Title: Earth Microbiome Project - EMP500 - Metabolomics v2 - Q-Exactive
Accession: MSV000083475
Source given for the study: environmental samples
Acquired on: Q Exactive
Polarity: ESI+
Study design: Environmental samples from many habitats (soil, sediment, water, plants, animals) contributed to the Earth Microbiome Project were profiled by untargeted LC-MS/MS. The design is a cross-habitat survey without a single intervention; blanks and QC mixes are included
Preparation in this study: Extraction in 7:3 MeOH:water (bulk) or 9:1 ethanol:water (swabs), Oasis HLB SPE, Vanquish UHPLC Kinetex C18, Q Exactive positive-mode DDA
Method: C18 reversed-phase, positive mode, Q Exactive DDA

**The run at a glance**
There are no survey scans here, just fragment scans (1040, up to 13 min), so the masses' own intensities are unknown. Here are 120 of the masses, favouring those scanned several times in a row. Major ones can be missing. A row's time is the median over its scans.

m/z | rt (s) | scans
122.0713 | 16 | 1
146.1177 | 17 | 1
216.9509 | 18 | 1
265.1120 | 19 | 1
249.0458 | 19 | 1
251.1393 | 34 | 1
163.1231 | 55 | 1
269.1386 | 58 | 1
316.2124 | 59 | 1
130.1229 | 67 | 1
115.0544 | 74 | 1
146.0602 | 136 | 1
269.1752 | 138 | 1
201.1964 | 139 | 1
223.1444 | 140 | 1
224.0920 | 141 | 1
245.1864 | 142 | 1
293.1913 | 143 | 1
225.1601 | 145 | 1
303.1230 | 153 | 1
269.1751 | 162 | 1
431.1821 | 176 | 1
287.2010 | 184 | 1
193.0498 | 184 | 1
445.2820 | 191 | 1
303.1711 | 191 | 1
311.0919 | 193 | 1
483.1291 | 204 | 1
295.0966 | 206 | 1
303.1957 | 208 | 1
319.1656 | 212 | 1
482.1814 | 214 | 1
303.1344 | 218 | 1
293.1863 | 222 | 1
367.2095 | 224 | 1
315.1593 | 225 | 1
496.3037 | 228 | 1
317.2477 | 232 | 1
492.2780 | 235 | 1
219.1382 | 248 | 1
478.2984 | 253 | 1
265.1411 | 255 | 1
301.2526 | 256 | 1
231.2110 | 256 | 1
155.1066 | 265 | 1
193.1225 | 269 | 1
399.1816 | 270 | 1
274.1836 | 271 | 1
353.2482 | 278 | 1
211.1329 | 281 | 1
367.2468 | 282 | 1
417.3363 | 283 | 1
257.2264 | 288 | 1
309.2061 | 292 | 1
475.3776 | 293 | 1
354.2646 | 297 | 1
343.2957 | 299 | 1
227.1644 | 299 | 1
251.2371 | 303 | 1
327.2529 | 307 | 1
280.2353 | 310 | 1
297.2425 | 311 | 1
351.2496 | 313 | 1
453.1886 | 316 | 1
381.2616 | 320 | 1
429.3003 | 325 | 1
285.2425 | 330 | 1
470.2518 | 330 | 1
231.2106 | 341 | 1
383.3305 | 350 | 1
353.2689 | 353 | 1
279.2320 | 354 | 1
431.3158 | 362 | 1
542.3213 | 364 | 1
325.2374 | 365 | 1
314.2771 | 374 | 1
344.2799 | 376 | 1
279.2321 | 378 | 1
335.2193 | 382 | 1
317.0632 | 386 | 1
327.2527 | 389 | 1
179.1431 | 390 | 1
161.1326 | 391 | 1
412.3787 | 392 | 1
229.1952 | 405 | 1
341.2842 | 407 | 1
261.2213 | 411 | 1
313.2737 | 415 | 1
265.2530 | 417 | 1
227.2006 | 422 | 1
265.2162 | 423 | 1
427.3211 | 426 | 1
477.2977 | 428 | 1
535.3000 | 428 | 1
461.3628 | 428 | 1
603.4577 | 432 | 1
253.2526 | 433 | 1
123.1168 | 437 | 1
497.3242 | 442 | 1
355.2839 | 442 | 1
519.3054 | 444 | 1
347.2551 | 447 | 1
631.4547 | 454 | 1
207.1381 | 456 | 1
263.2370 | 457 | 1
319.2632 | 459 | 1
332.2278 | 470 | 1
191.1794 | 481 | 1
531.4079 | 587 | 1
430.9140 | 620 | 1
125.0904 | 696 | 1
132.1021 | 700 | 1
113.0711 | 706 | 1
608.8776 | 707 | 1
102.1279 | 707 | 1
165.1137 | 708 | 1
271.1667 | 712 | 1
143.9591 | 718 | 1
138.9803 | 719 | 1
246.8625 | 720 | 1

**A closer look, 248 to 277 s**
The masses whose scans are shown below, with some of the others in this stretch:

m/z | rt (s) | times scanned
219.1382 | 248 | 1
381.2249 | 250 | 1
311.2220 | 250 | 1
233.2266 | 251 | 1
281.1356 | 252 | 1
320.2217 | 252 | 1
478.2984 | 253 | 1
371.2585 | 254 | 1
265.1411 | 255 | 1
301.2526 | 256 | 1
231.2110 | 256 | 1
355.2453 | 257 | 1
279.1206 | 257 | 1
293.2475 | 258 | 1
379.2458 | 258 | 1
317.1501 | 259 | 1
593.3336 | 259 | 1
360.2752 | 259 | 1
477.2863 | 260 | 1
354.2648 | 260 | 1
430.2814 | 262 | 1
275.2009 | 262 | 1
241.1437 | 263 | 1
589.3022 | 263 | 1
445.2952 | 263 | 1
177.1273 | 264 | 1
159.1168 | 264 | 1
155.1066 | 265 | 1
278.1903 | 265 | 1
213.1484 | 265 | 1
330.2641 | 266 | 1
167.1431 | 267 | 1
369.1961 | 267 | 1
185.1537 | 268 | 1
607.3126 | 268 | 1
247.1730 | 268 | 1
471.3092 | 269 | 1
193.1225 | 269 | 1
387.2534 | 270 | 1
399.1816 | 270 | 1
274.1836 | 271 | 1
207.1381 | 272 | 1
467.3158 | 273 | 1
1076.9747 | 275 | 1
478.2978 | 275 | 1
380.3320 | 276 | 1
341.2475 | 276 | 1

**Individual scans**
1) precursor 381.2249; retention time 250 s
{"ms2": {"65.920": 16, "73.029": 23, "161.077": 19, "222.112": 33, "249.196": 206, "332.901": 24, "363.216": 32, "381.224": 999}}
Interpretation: Ion formula probably C19H34NaO6+. Another ion of the same compound would help confirm this.

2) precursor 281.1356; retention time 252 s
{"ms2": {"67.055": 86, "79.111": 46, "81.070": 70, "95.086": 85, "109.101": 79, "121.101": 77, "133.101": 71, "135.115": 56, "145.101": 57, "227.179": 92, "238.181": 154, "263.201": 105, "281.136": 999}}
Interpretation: Ion formula probably C13H22NaO5+. Another ion of the same compound would help confirm this. (p = 0.62).
Peaks:
- 67.055 = C5H7+
- 81.070 = C6H9+
- 95.086 = C7H11+
- 109.101 = C8H13+
- 133.101 = C10H13+
- 145.101 = C11H13+
- 281.136 = C13H22NaO5+ (precursor)

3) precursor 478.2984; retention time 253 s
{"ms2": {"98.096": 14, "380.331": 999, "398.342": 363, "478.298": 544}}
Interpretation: Ion formula probably C27H44NO4S+. (p = 0.69).
Peaks:
- 380.331 = C27H42N+
- 398.342 = C27H44NO+
- 478.298 = C27H44NO4S+ (precursor)

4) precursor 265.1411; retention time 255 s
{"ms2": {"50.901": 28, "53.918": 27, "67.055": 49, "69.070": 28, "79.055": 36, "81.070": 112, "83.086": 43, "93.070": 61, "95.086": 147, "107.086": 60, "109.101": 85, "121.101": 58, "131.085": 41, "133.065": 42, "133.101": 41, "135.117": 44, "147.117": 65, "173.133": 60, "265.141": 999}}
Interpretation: Ion C13H22NaO4+, likely [M+Na]+ of C13H22O4; structure open. (p = 0.73).
Peaks:
- 67.055 = C5H7+
- 69.070 = C5H9+
- 79.055 = C6H7+
- 81.070 = C6H9+
- 83.086 = C6H11+
- 93.070 = C7H9+
- 95.086 = C7H11+
- 107.086 = C8H11+
- 109.101 = C8H13+
- 131.085 = C10H11+
- 133.065 = C9H9O+
- 133.101 = C10H13+
- 135.117 = C10H15+
- 147.117 = C11H15+
- 173.133 = C13H17+
- 265.141 = C13H22NaO4+ (precursor)

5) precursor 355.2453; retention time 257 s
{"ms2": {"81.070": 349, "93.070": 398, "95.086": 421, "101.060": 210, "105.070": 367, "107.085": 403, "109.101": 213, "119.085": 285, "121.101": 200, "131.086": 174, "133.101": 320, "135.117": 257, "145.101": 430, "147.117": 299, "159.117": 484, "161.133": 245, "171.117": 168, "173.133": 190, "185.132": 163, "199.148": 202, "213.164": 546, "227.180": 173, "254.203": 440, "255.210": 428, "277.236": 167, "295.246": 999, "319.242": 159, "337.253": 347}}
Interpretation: Ion formula probably C18H36NaO5+. Another ion of the same compound would help confirm this. (p = 0.89).
Peaks:
- 81.070 = C6H9+
- 93.070 = C7H9+
- 95.086 = C7H11+
- 101.060 = C5H9O2+
- 105.070 = C8H9+
- 107.085 = C8H11+
- 109.101 = C8H13+
- 119.085 = C9H11+
- 131.086 = C10H11+
- 133.101 = C10H13+
- 135.117 = C10H15+
- 145.101 = C11H13+
- 147.117 = C11H15+
- 159.117 = C12H15+
- 161.133 = C12H17+
- 171.117 = C13H15+
- 173.133 = C13H17+
- 185.132 = C14H17+
- 199.148 = C15H19+
- 213.164 = C16H21+
- 227.180 = C17H23+

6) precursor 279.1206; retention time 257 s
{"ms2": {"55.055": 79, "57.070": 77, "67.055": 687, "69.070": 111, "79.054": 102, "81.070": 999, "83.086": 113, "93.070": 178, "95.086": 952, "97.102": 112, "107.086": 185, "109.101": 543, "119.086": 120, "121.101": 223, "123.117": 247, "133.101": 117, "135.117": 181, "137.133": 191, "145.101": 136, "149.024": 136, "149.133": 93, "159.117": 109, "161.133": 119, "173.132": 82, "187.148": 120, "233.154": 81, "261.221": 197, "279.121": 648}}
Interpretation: Ion formula C13H20NaO5+; adduct and structure open. Another ion of the same compound would help confirm this. (p = 0.96).
Peaks:
- 55.055 = C4H7+
- 57.070 = C4H9+
- 67.055 = C5H7+
- 69.070 = C5H9+
- 79.054 = C6H7+
- 81.070 = C6H9+
- 83.086 = C6H11+
- 93.070 = C7H9+
- 95.086 = C7H11+
- 97.102 = C7H13+
- 107.086 = C8H11+
- 109.101 = C8H13+
- 119.086 = C9H11+
- 123.117 = C9H15+
- 133.101 = C10H13+
- 135.117 = C10H15+
- 137.133 = C10H17+
- 145.101 = C11H13+
- 149.024 = C8H5O3+
- 149.133 = C11H17+
- 159.117 = C12H15+
- 161.133 = C12H17+
- 279.121 = C13H20NaO5+ (precursor)

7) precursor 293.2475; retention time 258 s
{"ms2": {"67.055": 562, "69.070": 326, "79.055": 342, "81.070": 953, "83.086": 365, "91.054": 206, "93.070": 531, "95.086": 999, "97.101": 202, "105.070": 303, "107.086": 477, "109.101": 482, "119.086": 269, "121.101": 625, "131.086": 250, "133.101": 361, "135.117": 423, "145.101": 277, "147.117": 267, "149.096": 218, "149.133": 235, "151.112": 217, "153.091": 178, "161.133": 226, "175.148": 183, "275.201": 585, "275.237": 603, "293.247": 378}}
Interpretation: A weak lead: FA 18:3 methyl ester, C19H32O2, [M+H]+. (p = 0.56).
Peaks:
- 67.055 = C5H7+
- 69.070 = C5H9+
- 79.055 = C6H7+
- 81.070 = C6H9+
- 83.086 = C6H11+
- 91.054 = C7H7+
- 93.070 = C7H9+
- 95.086 = C7H11+
- 97.101 = C7H13+
- 105.070 = C8H9+
- 107.086 = C8H11+
- 109.101 = C8H13+
- 119.086 = C9H11+
- 131.086 = C10H11+
- 133.101 = C10H13+
- 135.117 = C10H15+
- 145.101 = C11H13+
- 147.117 = C11H15+
- 149.096 = C10H13O+
- 149.133 = C11H17+
- 151.112 = C10H15O+
- 153.091 = C9H13O2+
- 161.133 = C12H17+
- 175.148 = C13H19+
- 275.237 = C19H31O+
- 293.247 = C19H33O2+ (precursor)

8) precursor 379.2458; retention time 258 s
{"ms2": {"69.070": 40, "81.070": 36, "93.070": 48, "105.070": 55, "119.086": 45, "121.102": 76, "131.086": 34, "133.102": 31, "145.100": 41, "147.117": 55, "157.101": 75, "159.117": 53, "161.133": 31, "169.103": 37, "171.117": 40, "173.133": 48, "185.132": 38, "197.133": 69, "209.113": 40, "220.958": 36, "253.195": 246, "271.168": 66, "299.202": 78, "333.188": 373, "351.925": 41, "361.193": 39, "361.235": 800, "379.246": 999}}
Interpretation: Ion C20H36NaO5+, likely [M+Na]+ of C20H36O5; structure open. (p = 0.71).
Peaks:
- 69.070 = C5H9+
- 81.070 = C6H9+
- 93.070 = C7H9+
- 105.070 = C8H9+
- 119.086 = C9H11+
- 131.086 = C10H11+
- 145.100 = C11H13+
- 147.117 = C11H15+
- 157.101 = C12H13+
- 159.117 = C12H15+
- 171.117 = C13H15+
- 173.133 = C13H17+
- 185.132 = C14H17+
- 197.133 = C15H17+
- 253.195 = C19H25+
- 361.235 = C20H34NaO4+
- 379.246 = C20H36NaO5+ (precursor)

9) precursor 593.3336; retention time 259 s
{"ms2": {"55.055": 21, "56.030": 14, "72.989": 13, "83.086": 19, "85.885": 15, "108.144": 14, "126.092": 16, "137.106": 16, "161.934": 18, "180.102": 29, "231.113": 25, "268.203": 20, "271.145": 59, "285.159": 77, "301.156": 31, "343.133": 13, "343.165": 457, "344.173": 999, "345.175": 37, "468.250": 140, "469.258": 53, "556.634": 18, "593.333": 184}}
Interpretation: Ion C33H45N4O6+, likely [M+H]+ of C33H44N4O6; structure open. (p = 0.73).
Peaks:
- 271.145 = C16H19N2O2+
- 285.159 = C17H21N2O2+
- 343.165 = C19H23N2O4+
- 344.173 = C19H24N2O4+•
- 468.250 = C26H34N3O5+
- 469.258 = C28H37O6+
- 593.333 = C33H45N4O6+ (precursor)
Candidates for C33H44N4O6 [M+H]+, with the chance of each:
- CCC1=C(C)C(Cc2[nH]c(C=C3N=C(CC4NC(=O)C(C)C4CC)C(C)=C3CCC(=O)O)c(CCC(=O)O)c2C)NC1=O (in silico) (16%)
- other (84%)

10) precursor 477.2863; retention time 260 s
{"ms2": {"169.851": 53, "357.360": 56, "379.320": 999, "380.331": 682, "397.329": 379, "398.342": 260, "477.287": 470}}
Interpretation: Ion formula probably C27H42NO4S+. What was isolated is the M+1 isotope of that ion.

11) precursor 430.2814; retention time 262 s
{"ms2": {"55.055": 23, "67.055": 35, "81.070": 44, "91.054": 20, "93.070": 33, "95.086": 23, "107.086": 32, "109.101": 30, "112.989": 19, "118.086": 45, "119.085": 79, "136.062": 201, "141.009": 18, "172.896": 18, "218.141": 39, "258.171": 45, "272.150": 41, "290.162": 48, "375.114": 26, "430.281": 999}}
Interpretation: Formula candidates: C23H36N5O3+, score 0.62. The first would be C23H35N5O3 as [M+H]+. If C23H36N5O3+: fragment formulas: 290.162 C14H20N5O2+, 272.150 C14H18N5O+, 258.171 C14H20N5+, 218.141 C11H16N5+, 136.062 C5H6N5+, 119.085 C9H11+, 118.086 C5H12NO2+, 109.101 C8H13+, 107.086 C8H11+, 95.086 C7H11+, 93.070 C7H9+, 91.054 C7H7+, 81.070 C6H9+, 67.055 C5H7+, 55.055 C4H7+.

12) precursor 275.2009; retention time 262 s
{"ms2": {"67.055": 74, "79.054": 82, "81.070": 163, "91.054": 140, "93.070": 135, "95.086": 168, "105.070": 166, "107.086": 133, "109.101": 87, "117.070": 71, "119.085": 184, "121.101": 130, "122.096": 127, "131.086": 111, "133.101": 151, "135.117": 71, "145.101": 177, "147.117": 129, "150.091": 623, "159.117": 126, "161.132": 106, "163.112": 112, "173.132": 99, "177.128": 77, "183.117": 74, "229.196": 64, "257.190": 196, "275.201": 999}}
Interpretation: Ion formula C18H27O2+; adduct and structure open. (p = 1.00).
Peaks:
- 67.055 = C5H7+
- 79.054 = C6H7+
- 81.070 = C6H9+
- 91.054 = C7H7+
- 93.070 = C7H9+
- 95.086 = C7H11+
- 105.070 = C8H9+
- 107.086 = C8H11+
- 109.101 = C8H13+
- 117.070 = C9H9+
- 119.085 = C9H11+
- 131.086 = C10H11+
- 133.101 = C10H13+
- 135.117 = C10H15+
- 145.101 = C11H13+
- 147.117 = C11H15+
- 159.117 = C12H15+
- 161.132 = C12H17+
- 163.112 = C11H15O+
- 173.132 = C13H17+
- 177.128 = C12H17O+
- 229.196 = C17H25+
- 257.190 = C18H25O+
- 275.201 = C18H27O2+ (precursor)

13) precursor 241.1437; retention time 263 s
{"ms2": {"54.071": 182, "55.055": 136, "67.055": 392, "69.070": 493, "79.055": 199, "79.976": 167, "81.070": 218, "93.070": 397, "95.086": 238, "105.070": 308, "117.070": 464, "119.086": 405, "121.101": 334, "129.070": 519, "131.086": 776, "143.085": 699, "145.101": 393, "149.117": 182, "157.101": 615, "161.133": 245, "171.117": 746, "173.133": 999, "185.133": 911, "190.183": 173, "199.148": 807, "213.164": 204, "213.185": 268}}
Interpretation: Ion formula probably C13H21O4+. (p = 0.53).
Peaks:
- 55.055 = C4H7+
- 67.055 = C5H7+
- 69.070 = C5H9+
- 79.055 = C6H7+
- 81.070 = C6H9+
- 93.070 = C7H9+
- 95.086 = C7H11+
- 105.070 = C8H9+
- 117.070 = C9H9+
- 119.086 = C9H11+
- 129.070 = C10H9+
- 131.086 = C10H11+
- 143.085 = C11H11+
- 145.101 = C11H13+
- 149.117 = C7H17O3+
- 157.101 = C12H13+
- 161.133 = C12H17+

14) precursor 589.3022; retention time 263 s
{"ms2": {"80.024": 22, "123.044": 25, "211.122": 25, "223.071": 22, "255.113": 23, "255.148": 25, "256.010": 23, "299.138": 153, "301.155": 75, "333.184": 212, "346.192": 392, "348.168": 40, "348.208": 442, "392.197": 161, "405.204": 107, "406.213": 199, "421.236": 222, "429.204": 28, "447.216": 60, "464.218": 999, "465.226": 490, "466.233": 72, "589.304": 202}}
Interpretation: Ion C33H41N4O6+, likely [M+H]+ of C33H40N4O6; structure open. (p = 0.84).
Peaks:
- 299.138 = C17H19N2O3+
- 301.155 = C17H21N2O3+
- 333.184 = C23H25O2+
- 346.192 = C22H24N3O+
- 348.208 = C22H26N3O+
- 392.197 = C23H26N3O3+
- 405.204 = C24H27N3O3+•
- 406.213 = C24H28N3O3+
- 421.236 = C25H31N3O3+•
- 464.218 = C26H30N3O5+
- 466.233 = C26H32N3O5+
- 589.304 = C33H41N4O6+ (precursor)
Candidates for C33H40N4O6 [M+H]+, with the chance of each:
- CC=C1C(=CC2=NC(=Cc3[nH]c(CC4NC(=O)C(CC)=C4C)c(C)c3CCC(=O)O)C(CCC(=O)O)=C2C)NC(=O)C1C (in silico) (10%)
- other (90%)

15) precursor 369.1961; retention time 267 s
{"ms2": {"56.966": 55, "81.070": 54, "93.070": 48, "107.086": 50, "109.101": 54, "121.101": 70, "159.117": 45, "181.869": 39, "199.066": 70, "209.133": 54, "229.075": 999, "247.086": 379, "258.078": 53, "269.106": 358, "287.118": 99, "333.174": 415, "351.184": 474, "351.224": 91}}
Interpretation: Reads as metal adduct ion. (p = 0.60)

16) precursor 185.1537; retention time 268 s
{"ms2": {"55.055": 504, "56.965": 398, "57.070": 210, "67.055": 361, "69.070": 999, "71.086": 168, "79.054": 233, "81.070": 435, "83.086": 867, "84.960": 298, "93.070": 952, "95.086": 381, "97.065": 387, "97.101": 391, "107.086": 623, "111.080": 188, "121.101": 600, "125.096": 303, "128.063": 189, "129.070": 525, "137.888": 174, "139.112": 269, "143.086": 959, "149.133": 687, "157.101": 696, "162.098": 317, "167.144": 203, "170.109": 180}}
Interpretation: Ion C11H21O2+, likely [M+H]+ of C11H20O2; structure open. (p = 0.75).
Peaks:
- 55.055 = C4H7+
- 57.070 = C4H9+
- 67.055 = C5H7+
- 69.070 = C5H9+
- 71.086 = C5H11+
- 79.054 = C6H7+
- 81.070 = C6H9+
- 83.086 = C6H11+
- 93.070 = C7H9+
- 95.086 = C7H11+
- 97.065 = C6H9O+
- 97.101 = C7H13+
- 107.086 = C8H11+
- 111.080 = C7H11O+
- 125.096 = C8H13O+
- 139.112 = C9H15O+
- 149.133 = C11H17+
- 167.144 = C11H19O+

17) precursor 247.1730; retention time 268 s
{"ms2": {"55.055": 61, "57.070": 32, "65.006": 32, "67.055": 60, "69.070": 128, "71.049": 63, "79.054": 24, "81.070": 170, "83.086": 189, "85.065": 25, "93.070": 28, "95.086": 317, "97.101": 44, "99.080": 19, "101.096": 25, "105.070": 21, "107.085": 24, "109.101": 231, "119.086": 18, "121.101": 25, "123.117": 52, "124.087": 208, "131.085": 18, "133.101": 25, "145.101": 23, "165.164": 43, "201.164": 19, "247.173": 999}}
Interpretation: Low-mass fragments fit 101.096 C6H13O+, 99.080 C6H11O+, 97.101 C7H13+, 85.065 C5H9O+, 83.086 C6H11+, 71.049 C4H7O+, 69.070 C5H9+, 57.070 C4H9+, 55.055 C4H7+.

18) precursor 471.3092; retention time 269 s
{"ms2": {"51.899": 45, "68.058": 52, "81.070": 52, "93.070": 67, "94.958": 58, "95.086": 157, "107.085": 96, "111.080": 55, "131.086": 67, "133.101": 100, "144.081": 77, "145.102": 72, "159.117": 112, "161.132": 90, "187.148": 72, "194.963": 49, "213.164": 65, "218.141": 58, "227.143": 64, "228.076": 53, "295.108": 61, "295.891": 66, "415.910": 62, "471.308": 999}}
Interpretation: Ion formula C29H43O5+; adduct and structure open. A better scan would help confirm this. (p = 0.92).
Peaks:
- 81.070 = C6H9+
- 93.070 = C7H9+
- 95.086 = C7H11+
- 107.085 = C8H11+
- 111.080 = C7H11O+
- 131.086 = C10H11+
- 133.101 = C10H13+
- 145.102 = C11H13+
- 159.117 = C12H15+
- 161.132 = C12H17+
- 187.148 = C14H19+
- 213.164 = C16H21+
- 227.143 = C16H19O+
- 471.308 = C29H43O5+ (precursor)

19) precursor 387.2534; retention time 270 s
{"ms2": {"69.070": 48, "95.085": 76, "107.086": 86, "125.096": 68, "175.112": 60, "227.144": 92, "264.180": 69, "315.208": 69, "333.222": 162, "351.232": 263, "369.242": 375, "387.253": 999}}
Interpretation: Level 3: related to the [M+H-H2O]+ ion of 12-Ketolithocholic acid, CC(CCC(=O)O)C1CCC2C3CCC4CC(O)CCC4(C)C3CC(=O)C12C, with +O -H2 (+13.9793 Da). Ion formula C24H35O4+. The scaffold is a hypothesis.
Peaks:
- 95.085 = C7H11+
- 107.086 = C8H11+
- 125.096 = C8H13O+
- 175.112 = C12H15O+
- 227.144 = C16H19O+
- 333.222 = C24H29O+
- 351.232 = C24H31O2+
- 369.242 = C24H33O3+
- 387.253 = C24H35O4+ (precursor)

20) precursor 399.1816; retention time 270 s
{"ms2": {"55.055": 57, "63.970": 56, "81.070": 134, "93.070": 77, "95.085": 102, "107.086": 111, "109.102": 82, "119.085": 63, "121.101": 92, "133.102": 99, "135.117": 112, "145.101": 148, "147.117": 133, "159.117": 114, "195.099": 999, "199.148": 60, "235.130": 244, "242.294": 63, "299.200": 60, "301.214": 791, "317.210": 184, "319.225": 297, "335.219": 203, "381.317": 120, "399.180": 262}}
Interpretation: Ion C18H32NaO6S+, likely [M+Na]+ of C18H32O6S; structure open. (p = 0.93).
Peaks:
- 55.055 = C4H7+
- 81.070 = C6H9+
- 93.070 = C7H9+
- 95.085 = C7H11+
- 107.086 = C8H11+
- 109.102 = C8H13+
- 119.085 = C9H11+
- 133.102 = C10H13+
- 135.117 = C10H15+
- 145.101 = C11H13+
- 147.117 = C11H15+
- 159.117 = C12H15+
- 195.099 = C9H16NaO3+
- 199.148 = C15H19+
- 235.130 = C12H20NaO3+
- 301.214 = C18H30NaO2+
- 317.210 = C18H30NaO3+
- 319.225 = C18H32NaO3+
- 335.219 = C18H32NaO4+
- 399.180 = C18H32NaO6S+ (precursor)

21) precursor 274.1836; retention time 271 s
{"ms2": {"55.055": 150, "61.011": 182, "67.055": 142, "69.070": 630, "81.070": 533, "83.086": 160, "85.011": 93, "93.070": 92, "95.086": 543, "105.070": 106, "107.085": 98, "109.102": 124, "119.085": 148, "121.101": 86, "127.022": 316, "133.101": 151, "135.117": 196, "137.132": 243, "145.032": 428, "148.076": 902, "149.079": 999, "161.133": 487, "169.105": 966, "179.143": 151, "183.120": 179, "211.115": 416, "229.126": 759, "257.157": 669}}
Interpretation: Ion formula C14H28NO2S+; adduct and structure open. (p = 0.93).
Peaks:
- 55.055 = C4H7+
- 61.011 = C2H5S+
- 67.055 = C5H7+
- 69.070 = C5H9+
- 81.070 = C6H9+
- 83.086 = C6H11+
- 85.011 = C4H5S+
- 93.070 = C7H9+
- 95.086 = C7H11+
- 105.070 = C8H9+
- 107.085 = C8H11+
- 109.102 = C8H13+
- 119.085 = C9H11+
- 127.022 = C6H7OS+
- 133.101 = C10H13+
- 135.117 = C10H15+
- 137.132 = C10H17+
- 145.032 = C6H9O2S+
- 161.133 = C12H17+
- 169.105 = C10H17S+
- 179.143 = C12H19O+
- 183.120 = C11H19S+
- 211.115 = C12H19OS+
- 229.126 = C12H21O2S+
- 257.157 = C14H25O2S+

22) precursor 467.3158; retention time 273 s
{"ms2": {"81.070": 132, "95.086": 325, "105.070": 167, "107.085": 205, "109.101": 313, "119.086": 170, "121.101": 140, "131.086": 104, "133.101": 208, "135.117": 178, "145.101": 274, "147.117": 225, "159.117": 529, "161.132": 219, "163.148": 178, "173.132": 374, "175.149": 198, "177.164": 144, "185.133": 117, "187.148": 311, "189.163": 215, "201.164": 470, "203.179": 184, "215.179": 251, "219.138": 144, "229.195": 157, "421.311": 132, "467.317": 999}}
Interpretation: Level 3: related to the [M+H-H2O]+ ion of 3-O-acetyl-11-hydroxy-beta-boswellic acid, CC(=O)OC1CCC2(C)C(CCC3(C)C2C(O)C=C2C4C(C)C(C)CCC4(C)CCC23C)C1(C)C(=O)O, with -C2H6 (-30.0470 Da). That gives C30H43O4+. The link is tentative.
Peaks:
- 81.070 = C6H9+
- 95.086 = C7H11+
- 105.070 = C8H9+
- 107.085 = C8H11+
- 109.101 = C8H13+
- 119.086 = C9H11+
- 131.086 = C10H11+
- 133.101 = C10H13+
- 135.117 = C10H15+
- 145.101 = C11H13+
- 147.117 = C11H15+
- 159.117 = C12H15+
- 161.132 = C12H17+
- 163.148 = C12H19+
- 173.132 = C13H17+
- 175.149 = C13H19+
- 185.133 = C14H17+
- 187.148 = C14H19+
- 189.163 = C14H21+
- 201.164 = C15H21+
- 203.179 = C15H23+
- 215.179 = C16H23+
- 219.138 = C14H19O2+
- 467.317 = C30H43O4+ (precursor)

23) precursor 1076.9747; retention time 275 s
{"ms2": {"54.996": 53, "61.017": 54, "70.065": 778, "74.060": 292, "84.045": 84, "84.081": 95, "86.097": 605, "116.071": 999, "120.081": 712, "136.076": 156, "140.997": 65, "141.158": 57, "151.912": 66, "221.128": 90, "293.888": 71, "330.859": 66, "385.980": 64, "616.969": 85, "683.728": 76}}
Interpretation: Low-mass fragments fit 136.076 C8H10NO+, 120.081 C8H10N+, 116.071 C5H10NO2+, 86.097 C5H12N+, 84.081 C5H10N+, 84.045 C4H6NO+, 74.060 C3H8NO+, 70.065 C4H8N+. Commonly read as 136.076 (tyrosine immonium), 120.081 (phenylalanine immonium), 86.097 (leucine or isoleucine immonium), though other structures fit.

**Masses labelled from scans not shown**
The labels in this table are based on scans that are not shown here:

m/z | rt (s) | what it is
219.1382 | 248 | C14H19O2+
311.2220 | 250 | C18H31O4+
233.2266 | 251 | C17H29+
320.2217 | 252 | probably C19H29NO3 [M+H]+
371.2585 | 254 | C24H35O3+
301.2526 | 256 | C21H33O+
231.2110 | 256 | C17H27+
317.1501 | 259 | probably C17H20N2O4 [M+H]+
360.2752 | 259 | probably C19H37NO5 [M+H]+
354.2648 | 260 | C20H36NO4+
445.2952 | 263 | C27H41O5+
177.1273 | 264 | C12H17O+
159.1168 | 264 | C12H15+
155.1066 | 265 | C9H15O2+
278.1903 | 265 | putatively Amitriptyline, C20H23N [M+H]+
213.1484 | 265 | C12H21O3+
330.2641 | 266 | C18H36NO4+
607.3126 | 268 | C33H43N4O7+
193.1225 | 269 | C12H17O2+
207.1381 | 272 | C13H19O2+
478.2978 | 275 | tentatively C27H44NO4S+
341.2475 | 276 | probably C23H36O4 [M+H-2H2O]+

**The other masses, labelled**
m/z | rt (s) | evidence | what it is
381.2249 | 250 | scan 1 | tentatively C19H34NaO6+
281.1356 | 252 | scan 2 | tentatively C13H22NaO5+
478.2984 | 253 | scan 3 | tentatively C27H44NO4S+
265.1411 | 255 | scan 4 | probably C13H22O4 [M+Na]+
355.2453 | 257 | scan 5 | tentatively C18H36NaO5+
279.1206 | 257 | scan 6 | probably C13H20NaO5+
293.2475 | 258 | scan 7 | tentatively FA 18:3 methyl ester, C19H32O2 [M+H]+
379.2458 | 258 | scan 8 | probably C20H36O5 [M+Na]+
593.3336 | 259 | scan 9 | probably C33H44N4O6 [M+H]+
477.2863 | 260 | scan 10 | perhaps an isotope peak of C27H42NO4S+
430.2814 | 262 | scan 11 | unlabelled
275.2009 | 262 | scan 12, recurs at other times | C18H27O2+ (perhaps background, or a peak's tail)
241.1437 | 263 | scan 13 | tentatively C13H21O4+
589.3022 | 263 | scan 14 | probably C33H40N4O6 [M+H]+
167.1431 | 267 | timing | probably [M+H-H2O]+ of the molecule that gives 185.1537 (C11H20O2)
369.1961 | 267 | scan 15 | probably a metal adduct ion
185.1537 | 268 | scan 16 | probably C11H20O2 [M+H]+
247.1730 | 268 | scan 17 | unlabelled
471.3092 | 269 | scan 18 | probably C29H43O5+
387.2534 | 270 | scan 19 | C24H35O4+
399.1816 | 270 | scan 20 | probably C18H32O6S [M+Na]+
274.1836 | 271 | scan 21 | C14H28NO2S+
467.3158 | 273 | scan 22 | C30H43O4+
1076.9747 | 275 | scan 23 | unlabelled
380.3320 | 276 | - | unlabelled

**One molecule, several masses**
- At 268 s, 2 masses probably come from one molecule, C11H20O2: 185.1537 [M+H]+ and 167.1431 [M+H-H2O]+.